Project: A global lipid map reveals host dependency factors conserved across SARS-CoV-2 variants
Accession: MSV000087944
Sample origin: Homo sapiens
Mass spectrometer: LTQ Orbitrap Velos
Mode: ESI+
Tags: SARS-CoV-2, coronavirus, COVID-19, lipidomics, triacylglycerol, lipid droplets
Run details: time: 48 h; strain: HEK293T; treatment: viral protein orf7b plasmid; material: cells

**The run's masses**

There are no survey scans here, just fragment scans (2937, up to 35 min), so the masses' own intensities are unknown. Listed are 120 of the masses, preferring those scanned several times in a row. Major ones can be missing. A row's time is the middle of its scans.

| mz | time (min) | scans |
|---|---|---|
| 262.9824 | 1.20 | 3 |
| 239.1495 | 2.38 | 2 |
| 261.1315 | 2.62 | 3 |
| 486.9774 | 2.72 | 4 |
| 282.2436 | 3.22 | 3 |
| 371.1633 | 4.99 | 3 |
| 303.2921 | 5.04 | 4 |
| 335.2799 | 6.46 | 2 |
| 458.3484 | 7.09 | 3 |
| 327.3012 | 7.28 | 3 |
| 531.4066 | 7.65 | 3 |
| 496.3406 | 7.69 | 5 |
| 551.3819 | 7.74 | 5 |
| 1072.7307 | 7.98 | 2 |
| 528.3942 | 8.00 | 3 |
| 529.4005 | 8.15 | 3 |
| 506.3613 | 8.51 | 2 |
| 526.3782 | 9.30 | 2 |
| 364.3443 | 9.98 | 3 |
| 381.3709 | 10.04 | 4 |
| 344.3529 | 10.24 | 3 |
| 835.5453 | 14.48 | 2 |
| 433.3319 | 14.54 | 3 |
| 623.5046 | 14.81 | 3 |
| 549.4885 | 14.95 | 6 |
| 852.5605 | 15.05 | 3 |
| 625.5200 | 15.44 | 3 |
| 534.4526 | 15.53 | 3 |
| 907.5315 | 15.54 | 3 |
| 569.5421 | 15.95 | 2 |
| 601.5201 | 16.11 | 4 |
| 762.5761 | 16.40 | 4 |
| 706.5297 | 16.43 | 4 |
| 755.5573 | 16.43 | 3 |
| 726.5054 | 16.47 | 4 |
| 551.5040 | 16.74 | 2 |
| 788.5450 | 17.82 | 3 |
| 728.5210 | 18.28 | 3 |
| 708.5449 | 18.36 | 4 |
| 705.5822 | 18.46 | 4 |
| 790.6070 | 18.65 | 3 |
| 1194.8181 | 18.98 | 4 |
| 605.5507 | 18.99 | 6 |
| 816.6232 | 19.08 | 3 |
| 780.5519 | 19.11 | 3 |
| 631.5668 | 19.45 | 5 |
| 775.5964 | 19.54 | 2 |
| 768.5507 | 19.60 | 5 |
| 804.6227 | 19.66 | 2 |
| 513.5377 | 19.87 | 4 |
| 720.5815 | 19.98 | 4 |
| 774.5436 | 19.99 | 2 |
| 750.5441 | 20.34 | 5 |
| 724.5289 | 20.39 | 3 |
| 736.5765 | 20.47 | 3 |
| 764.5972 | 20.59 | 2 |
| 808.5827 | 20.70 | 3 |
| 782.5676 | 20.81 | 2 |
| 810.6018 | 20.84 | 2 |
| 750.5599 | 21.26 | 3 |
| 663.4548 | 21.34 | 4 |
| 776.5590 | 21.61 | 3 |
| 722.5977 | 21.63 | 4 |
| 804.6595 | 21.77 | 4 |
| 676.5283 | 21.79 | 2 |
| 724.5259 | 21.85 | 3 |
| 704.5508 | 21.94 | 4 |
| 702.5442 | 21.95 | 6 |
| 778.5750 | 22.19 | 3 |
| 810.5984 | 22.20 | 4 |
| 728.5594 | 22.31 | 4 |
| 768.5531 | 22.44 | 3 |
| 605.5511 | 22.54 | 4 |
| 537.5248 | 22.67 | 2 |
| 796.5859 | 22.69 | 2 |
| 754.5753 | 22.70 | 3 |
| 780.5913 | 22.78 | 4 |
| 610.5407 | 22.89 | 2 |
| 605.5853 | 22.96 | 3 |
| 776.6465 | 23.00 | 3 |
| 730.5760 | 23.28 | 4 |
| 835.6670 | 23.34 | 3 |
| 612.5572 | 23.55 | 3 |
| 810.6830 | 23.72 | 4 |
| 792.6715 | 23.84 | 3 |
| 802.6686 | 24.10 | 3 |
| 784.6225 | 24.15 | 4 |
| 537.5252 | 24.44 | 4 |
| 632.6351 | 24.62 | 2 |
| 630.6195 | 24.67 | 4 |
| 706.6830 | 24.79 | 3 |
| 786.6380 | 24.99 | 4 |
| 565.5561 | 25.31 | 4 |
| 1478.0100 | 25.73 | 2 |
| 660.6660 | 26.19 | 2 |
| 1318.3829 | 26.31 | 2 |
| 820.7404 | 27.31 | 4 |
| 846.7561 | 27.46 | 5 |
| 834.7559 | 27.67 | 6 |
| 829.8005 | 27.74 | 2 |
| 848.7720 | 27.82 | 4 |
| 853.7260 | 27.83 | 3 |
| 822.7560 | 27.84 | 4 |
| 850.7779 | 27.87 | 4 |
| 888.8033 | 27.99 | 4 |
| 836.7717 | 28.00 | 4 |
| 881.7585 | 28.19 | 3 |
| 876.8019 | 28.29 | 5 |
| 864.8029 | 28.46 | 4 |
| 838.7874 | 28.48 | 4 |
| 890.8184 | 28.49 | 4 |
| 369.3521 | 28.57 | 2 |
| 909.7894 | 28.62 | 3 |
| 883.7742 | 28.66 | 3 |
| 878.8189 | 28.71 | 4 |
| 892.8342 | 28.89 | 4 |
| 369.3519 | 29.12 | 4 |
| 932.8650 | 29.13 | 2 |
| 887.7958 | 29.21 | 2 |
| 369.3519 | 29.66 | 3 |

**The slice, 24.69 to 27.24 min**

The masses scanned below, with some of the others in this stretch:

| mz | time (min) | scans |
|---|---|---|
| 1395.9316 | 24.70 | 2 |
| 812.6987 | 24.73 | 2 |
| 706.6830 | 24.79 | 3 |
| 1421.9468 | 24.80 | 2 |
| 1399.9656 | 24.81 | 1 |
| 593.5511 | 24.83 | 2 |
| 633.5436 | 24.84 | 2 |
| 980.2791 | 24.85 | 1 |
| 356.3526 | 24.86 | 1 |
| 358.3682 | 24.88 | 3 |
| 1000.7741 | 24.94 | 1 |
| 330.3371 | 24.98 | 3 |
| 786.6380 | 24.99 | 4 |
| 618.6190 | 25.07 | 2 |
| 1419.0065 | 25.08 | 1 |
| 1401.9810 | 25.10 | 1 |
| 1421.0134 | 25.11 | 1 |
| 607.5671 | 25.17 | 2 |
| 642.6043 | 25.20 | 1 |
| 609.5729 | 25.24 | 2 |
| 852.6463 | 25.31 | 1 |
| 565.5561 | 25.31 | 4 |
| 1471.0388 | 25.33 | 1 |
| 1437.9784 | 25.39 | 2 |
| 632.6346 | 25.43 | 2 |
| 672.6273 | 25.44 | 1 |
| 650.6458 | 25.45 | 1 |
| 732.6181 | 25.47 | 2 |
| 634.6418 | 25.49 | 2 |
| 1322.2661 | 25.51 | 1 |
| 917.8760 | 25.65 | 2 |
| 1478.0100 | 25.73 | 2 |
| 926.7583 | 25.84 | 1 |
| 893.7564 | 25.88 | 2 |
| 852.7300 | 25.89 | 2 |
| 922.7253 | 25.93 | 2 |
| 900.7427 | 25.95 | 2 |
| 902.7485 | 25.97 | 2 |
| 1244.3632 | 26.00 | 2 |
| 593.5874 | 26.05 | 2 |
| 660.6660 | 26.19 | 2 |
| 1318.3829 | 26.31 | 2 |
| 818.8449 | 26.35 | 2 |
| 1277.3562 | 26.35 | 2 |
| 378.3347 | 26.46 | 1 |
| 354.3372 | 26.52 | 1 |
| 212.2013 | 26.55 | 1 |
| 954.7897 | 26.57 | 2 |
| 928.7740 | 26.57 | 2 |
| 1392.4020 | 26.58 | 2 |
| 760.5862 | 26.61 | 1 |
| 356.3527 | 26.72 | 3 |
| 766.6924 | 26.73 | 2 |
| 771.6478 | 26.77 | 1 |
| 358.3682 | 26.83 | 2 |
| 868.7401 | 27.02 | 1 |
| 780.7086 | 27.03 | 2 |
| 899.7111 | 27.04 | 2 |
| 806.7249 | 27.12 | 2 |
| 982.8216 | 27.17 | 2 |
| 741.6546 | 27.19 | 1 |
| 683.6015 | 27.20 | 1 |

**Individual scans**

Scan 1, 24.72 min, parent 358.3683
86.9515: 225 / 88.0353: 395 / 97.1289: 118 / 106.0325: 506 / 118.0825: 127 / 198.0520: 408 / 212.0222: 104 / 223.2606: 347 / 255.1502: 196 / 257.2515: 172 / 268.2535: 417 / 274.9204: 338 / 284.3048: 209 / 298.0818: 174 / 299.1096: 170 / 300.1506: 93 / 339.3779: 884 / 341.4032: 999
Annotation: Ion formula probably C22H48NO2+.

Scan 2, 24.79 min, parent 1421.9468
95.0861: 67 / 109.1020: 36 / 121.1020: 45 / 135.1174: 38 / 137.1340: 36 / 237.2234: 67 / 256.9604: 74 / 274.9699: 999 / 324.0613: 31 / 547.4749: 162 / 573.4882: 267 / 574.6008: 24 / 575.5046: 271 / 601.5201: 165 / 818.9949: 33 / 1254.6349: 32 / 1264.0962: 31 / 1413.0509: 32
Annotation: Tentatively the lipid CL 68:5 (C77H140O17P2, [M+Na]+). This ion alone may not settle the call.
Fragment ions:
  95.0861 C7H11+
  121.1020 C9H13+
  274.9699 C3H10NaO9P2+

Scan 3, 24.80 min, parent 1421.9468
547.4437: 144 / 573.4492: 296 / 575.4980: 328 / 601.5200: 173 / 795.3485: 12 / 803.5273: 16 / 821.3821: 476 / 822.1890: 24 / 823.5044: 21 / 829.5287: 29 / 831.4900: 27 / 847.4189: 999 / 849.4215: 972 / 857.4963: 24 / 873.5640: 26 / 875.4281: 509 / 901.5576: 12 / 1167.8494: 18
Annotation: Ion formula probably C77H140NaO17P2+. This ion alone may not settle the call. Much of the strong signal is not assigned to this ion.

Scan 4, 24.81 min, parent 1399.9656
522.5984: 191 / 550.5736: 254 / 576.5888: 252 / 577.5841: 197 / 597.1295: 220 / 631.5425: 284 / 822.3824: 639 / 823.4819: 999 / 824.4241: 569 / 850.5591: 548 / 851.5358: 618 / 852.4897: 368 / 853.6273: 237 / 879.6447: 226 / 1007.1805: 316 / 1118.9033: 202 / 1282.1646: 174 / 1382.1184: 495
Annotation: Elutes with scan 2, and the two masses fit one molecule, C77H140O17P2, as [M+Na]+ there and [M+H]+ here. The ion is then C77H141O17P2+.

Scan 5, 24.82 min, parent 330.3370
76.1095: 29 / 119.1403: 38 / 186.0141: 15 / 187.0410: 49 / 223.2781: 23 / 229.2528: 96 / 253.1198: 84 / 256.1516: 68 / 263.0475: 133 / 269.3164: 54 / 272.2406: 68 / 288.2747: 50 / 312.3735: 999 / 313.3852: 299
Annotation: Ion formula C20H44NO2+; adduct and structure open. Much of the strong signal is not assigned to this ion.

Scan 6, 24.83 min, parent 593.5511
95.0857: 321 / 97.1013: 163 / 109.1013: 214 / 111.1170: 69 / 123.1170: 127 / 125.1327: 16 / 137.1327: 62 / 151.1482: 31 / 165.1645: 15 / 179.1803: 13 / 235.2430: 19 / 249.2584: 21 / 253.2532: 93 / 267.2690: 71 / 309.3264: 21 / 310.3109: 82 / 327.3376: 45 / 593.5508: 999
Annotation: Ion formula probably C38H73O4+.
Fragment ions:
  95.0857 C7H11+
  97.1013 C7H13+
  109.1013 C8H13+
  111.1170 C8H15+
  123.1170 C9H15+
  125.1327 C9H17+
  137.1327 C10H17+
  151.1482 C11H19+
  165.1645 C12H21+
  179.1803 C13H23+
  235.2430 C17H31+
  249.2584 C18H33+
  253.2532 C17H33O+
  267.2690 C18H35O+
  593.5508 precursor

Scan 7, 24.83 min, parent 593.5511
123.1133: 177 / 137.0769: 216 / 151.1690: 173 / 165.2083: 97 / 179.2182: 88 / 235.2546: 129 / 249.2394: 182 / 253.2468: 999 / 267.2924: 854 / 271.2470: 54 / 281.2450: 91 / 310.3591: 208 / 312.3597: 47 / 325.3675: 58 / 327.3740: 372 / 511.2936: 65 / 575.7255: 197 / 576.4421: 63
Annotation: Ion formula probably C38H73O4+. Much of the strong signal is not assigned to this ion.

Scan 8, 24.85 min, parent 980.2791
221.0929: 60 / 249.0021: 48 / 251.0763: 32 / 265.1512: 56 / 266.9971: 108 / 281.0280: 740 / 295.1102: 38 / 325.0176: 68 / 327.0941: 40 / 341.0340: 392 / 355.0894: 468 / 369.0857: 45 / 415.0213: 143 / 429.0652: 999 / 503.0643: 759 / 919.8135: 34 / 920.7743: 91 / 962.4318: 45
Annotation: Reads as siloxane background ion. A better scan would help confirm this.

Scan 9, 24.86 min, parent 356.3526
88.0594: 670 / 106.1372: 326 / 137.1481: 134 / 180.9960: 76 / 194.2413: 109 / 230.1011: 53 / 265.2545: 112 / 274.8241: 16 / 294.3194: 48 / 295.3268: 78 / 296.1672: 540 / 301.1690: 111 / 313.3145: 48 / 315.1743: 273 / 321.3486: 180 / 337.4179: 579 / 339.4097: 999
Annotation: Ion formula probably C22H46NO2+. Much of the strong signal is not assigned to this ion.

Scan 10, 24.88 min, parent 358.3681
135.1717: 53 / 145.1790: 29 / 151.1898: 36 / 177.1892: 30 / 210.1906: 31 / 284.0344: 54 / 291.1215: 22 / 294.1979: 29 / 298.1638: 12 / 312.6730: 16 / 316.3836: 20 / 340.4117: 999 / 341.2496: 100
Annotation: Ion formula C22H48NO2+; adduct and structure open. A better scan would help confirm this. Much of the strong signal is not assigned to this ion.

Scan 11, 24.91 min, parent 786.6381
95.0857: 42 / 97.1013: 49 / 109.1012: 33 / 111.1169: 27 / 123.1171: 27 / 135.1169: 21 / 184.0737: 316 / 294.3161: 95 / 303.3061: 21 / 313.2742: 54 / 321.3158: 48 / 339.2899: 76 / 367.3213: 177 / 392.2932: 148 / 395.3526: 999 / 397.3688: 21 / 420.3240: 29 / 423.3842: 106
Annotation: Tentatively the lipid PE O-40:2 (C45H88NO7P, [M+H]+).
Fragment ions:
  95.0857 C7H11+
  97.1013 C7H13+
  184.0737 C5H15NO4P+
  294.3161 C20H40N+
  313.2742 C19H37O3+
  321.3158 C22H41O+
  339.2899 C21H39O3+
  367.3213 C23H43O3+
  392.2932 C20H43NO4P+
  395.3526 C25H47O3+
  423.3842 C27H51O3+

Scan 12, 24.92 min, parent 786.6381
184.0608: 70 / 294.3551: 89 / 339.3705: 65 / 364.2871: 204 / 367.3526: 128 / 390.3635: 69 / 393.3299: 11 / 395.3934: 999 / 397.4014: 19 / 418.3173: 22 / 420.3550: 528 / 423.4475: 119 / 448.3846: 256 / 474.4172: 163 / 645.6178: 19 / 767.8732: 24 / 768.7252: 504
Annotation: Ion formula probably C45H89NO7P+. A better scan would help confirm this. Much of the strong signal is not assigned to this ion.

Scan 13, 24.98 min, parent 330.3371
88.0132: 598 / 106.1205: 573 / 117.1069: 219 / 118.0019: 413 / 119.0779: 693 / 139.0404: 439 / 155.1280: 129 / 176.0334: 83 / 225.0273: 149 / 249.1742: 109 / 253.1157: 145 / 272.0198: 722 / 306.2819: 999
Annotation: Ion formula probably C20H44NO2+. Much of the strong signal is not assigned to this ion.

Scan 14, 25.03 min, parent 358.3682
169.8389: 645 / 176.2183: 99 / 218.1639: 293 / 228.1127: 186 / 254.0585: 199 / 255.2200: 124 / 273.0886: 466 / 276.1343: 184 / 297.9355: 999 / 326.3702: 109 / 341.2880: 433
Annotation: Ion formula probably C22H48NO2+.

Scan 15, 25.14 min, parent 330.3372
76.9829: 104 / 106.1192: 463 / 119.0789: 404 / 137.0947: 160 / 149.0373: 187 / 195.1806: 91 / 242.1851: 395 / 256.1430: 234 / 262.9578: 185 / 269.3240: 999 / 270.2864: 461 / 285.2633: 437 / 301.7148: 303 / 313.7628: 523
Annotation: Ion formula probably C20H44NO2+. Much of the strong signal is not assigned to this ion.

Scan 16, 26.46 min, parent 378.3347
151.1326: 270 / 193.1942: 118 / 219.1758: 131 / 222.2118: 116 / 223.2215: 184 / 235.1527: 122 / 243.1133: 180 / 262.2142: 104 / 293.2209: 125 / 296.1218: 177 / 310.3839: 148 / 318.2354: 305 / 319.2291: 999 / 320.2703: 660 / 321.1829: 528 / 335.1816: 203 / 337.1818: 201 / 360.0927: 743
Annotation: Ion formula probably C22H45NNaO2+. This ion alone may not settle the call. Much of the strong signal is not assigned to this ion.

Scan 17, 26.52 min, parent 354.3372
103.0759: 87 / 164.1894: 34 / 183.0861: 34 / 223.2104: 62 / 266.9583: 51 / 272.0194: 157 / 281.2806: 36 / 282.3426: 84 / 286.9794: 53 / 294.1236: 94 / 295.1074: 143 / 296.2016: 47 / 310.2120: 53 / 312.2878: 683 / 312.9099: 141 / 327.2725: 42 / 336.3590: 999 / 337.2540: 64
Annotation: Ion formula probably C22H44NO2+. Much of the strong signal is not assigned to this ion.

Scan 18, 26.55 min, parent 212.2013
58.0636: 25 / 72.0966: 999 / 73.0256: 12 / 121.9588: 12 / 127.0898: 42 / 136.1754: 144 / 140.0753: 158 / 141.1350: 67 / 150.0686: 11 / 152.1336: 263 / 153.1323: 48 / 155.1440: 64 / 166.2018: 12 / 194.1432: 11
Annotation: Ion formula C13H26NO+; adduct and structure open. A better scan would help confirm this. Much of the strong signal is not assigned to this ion.

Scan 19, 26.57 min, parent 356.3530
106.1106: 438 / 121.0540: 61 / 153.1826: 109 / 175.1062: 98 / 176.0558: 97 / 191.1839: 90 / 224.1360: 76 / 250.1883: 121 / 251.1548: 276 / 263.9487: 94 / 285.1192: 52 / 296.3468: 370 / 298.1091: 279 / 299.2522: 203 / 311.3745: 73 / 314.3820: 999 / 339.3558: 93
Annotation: Ion formula probably C22H46NO2+. Much of the strong signal is not assigned to this ion.

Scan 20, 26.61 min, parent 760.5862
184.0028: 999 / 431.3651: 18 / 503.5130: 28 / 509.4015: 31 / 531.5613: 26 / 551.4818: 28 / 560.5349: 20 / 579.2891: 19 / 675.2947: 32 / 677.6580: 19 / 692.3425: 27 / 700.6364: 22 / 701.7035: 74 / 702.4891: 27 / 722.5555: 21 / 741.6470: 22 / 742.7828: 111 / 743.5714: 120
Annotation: Ion formula C42H83NO8P+; adduct and structure open.

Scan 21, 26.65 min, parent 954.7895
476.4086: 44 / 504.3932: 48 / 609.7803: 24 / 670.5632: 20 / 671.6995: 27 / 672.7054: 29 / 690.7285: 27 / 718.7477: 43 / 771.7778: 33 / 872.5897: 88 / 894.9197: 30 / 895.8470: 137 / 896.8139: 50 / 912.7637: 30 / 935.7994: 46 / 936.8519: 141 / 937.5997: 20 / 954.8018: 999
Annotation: Ion formula probably C56H109NO8P+. This ion alone may not settle the call.

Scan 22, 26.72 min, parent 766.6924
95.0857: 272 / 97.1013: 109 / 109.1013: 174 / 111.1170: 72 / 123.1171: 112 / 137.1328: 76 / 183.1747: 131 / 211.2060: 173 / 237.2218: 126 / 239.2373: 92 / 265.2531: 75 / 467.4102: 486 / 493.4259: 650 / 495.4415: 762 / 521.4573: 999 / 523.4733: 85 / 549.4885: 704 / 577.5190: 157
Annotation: Level 3: TG 44:1 | C47H88O6 | [M+NH4]+.
Fragment ions:
  95.0857 C7H11+
  97.1013 C7H13+
  109.1013 C8H13+
  111.1170 C8H15+
  123.1171 C9H15+
  137.1328 C10H17+
  183.1747 C12H23O+
  211.2060 C14H27O+
  237.2218 C16H29O+
  239.2373 C16H31O+
  265.2531 C18H33O+
  467.4102 C29H55O4+
  493.4259 C31H57O4+
  495.4415 C31H59O4+
  521.4573 C33H61O4+
  523.4733 C33H63O4+
  549.4885 C35H65O4+
  577.5190 C37H69O4+

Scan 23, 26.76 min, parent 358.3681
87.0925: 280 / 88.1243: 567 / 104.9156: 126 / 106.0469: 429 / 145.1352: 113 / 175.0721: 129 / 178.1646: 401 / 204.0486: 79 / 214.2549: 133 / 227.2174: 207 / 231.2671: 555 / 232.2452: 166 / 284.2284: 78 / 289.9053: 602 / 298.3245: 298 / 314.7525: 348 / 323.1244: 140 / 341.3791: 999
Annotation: Ion formula probably C22H48NO2+.

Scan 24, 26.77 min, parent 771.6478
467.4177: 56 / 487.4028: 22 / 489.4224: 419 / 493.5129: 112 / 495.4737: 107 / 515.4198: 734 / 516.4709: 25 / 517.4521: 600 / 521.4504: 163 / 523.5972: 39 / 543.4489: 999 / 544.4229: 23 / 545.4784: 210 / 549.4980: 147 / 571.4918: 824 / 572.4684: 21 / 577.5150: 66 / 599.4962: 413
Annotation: Comes out with scan 22, and the two masses fit one molecule, C47H88O6, as [M+NH4]+ there and [M+Na]+ here. That would make the ion C47H88NaO6+.

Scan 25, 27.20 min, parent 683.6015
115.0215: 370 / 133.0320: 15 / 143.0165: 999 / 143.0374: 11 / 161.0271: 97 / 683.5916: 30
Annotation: Ion formula probably C42H83O4S+.
Fragment ions:
  115.0215 C5H7OS+
  143.0165 C6H7O2S+
  161.0271 C6H9O3S+

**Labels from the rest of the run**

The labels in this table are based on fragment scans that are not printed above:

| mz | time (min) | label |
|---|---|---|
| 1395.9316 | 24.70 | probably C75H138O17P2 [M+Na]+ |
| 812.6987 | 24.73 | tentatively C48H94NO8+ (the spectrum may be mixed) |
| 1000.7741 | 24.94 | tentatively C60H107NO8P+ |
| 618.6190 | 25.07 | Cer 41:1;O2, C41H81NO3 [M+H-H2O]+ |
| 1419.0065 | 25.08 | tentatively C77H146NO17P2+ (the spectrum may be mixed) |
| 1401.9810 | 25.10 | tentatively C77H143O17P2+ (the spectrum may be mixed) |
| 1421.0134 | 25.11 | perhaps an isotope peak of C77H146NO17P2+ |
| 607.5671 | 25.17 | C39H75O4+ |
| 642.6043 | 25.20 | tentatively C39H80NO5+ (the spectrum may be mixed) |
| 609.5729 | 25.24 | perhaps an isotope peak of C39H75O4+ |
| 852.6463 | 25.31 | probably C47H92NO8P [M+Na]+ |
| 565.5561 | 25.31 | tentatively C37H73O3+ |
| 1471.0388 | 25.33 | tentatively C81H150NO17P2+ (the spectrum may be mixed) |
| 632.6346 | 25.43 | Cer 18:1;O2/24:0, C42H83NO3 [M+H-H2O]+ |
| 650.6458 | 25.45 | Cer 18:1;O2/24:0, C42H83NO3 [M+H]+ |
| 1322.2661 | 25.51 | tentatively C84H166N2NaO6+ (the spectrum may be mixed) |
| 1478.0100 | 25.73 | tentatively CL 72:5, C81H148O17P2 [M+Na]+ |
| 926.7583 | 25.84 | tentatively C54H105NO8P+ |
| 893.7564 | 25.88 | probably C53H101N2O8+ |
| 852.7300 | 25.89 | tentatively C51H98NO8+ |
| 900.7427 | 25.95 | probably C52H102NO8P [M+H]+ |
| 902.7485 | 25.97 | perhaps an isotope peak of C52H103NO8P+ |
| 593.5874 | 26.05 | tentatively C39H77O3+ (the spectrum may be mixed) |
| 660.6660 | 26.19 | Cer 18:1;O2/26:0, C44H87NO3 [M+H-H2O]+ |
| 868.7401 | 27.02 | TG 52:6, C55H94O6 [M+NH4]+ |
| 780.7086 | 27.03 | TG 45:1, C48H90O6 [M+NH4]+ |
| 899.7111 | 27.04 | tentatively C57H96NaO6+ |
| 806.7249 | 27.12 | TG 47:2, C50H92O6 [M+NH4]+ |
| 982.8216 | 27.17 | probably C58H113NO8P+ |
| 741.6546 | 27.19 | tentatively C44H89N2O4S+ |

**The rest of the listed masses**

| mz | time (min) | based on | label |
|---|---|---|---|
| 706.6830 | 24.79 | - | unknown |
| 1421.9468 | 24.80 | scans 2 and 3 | tentatively CL 68:5, C77H140O17P2 [M+Na]+ |
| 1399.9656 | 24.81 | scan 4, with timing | probably [M+H]+ of the molecule that gives 1421.9468 (tentatively CL 68:5) |
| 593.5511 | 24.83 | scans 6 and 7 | tentatively C38H73O4+ |
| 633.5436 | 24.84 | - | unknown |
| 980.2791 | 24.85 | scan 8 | probably a siloxane background ion |
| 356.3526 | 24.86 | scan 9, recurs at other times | tentatively C22H46NO2+ (the spectrum may be mixed) (perhaps background, or a peak's tail) |
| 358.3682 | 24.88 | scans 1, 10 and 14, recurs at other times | tentatively C22H48NO2+ (perhaps background, or a peak's tail) |
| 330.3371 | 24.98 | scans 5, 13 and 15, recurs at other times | probably C20H44NO2+ (the spectrum may be mixed) (perhaps background, or a peak's tail) |
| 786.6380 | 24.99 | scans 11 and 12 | tentatively PE O-40:2, C45H88NO7P [M+H]+ |
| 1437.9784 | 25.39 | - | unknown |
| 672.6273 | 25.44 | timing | probably [M+Na]+ of the molecule that gives 650.6458 (Cer 18:1;O2/24:0) |
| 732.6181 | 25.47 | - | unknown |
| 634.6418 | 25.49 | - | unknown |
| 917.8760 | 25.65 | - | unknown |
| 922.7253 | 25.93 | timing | probably [M+Na]+ of the molecule that gives 900.7427 (C52H102NO8P) |
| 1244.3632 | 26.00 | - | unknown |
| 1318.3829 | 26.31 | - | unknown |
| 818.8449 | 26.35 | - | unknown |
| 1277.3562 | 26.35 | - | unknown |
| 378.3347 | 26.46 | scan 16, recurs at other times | tentatively C22H45NNaO2+ (the spectrum may be mixed) (perhaps background, or a peak's tail) |
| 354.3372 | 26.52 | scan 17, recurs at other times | tentatively C22H44NO2+ (the spectrum may be mixed) (perhaps background, or a peak's tail) |
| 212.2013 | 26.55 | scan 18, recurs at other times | probably C13H26NO+ (the spectrum may be mixed) (perhaps background, or a peak's tail) |
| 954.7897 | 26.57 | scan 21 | tentatively C56H109NO8P+ |
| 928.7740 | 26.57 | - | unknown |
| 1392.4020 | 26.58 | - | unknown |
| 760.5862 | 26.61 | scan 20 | probably C42H83NO8P+ |
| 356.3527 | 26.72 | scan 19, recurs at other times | tentatively C22H46NO2+ (the spectrum may be mixed) (perhaps background, or a peak's tail) |
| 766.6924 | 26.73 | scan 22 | TG 44:1, C47H88O6 [M+NH4]+ |
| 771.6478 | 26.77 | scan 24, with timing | probably [M+Na]+ of the molecule that gives 766.6924 (TG 44:1) |
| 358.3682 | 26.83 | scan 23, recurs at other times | tentatively C22H48NO2+ (perhaps background, or a peak's tail) |
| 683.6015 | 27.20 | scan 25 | tentatively C42H83O4S+ |

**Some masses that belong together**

- At 24.80 min, 2 masses probably come from one molecule, tentatively CL 68:5 (C77H140O17P2): 1421.9468 [M+Na]+ and 1399.9656 [M+H]+.
- At 25.45 min, 2 masses probably come from one molecule, Cer 18:1;O2/24:0 (C42H83NO3): 650.6458 [M+H]+ and 672.6273 [M+Na]+.
- At 25.95 min, 2 masses probably come from one molecule, C52H102NO8P: 900.7427 [M+H]+ and 922.7253 [M+Na]+.
- At 26.73 min, 2 masses probably come from one molecule, TG 44:1 (C47H88O6): 766.6924 [M+NH4]+ and 771.6478 [M+Na]+.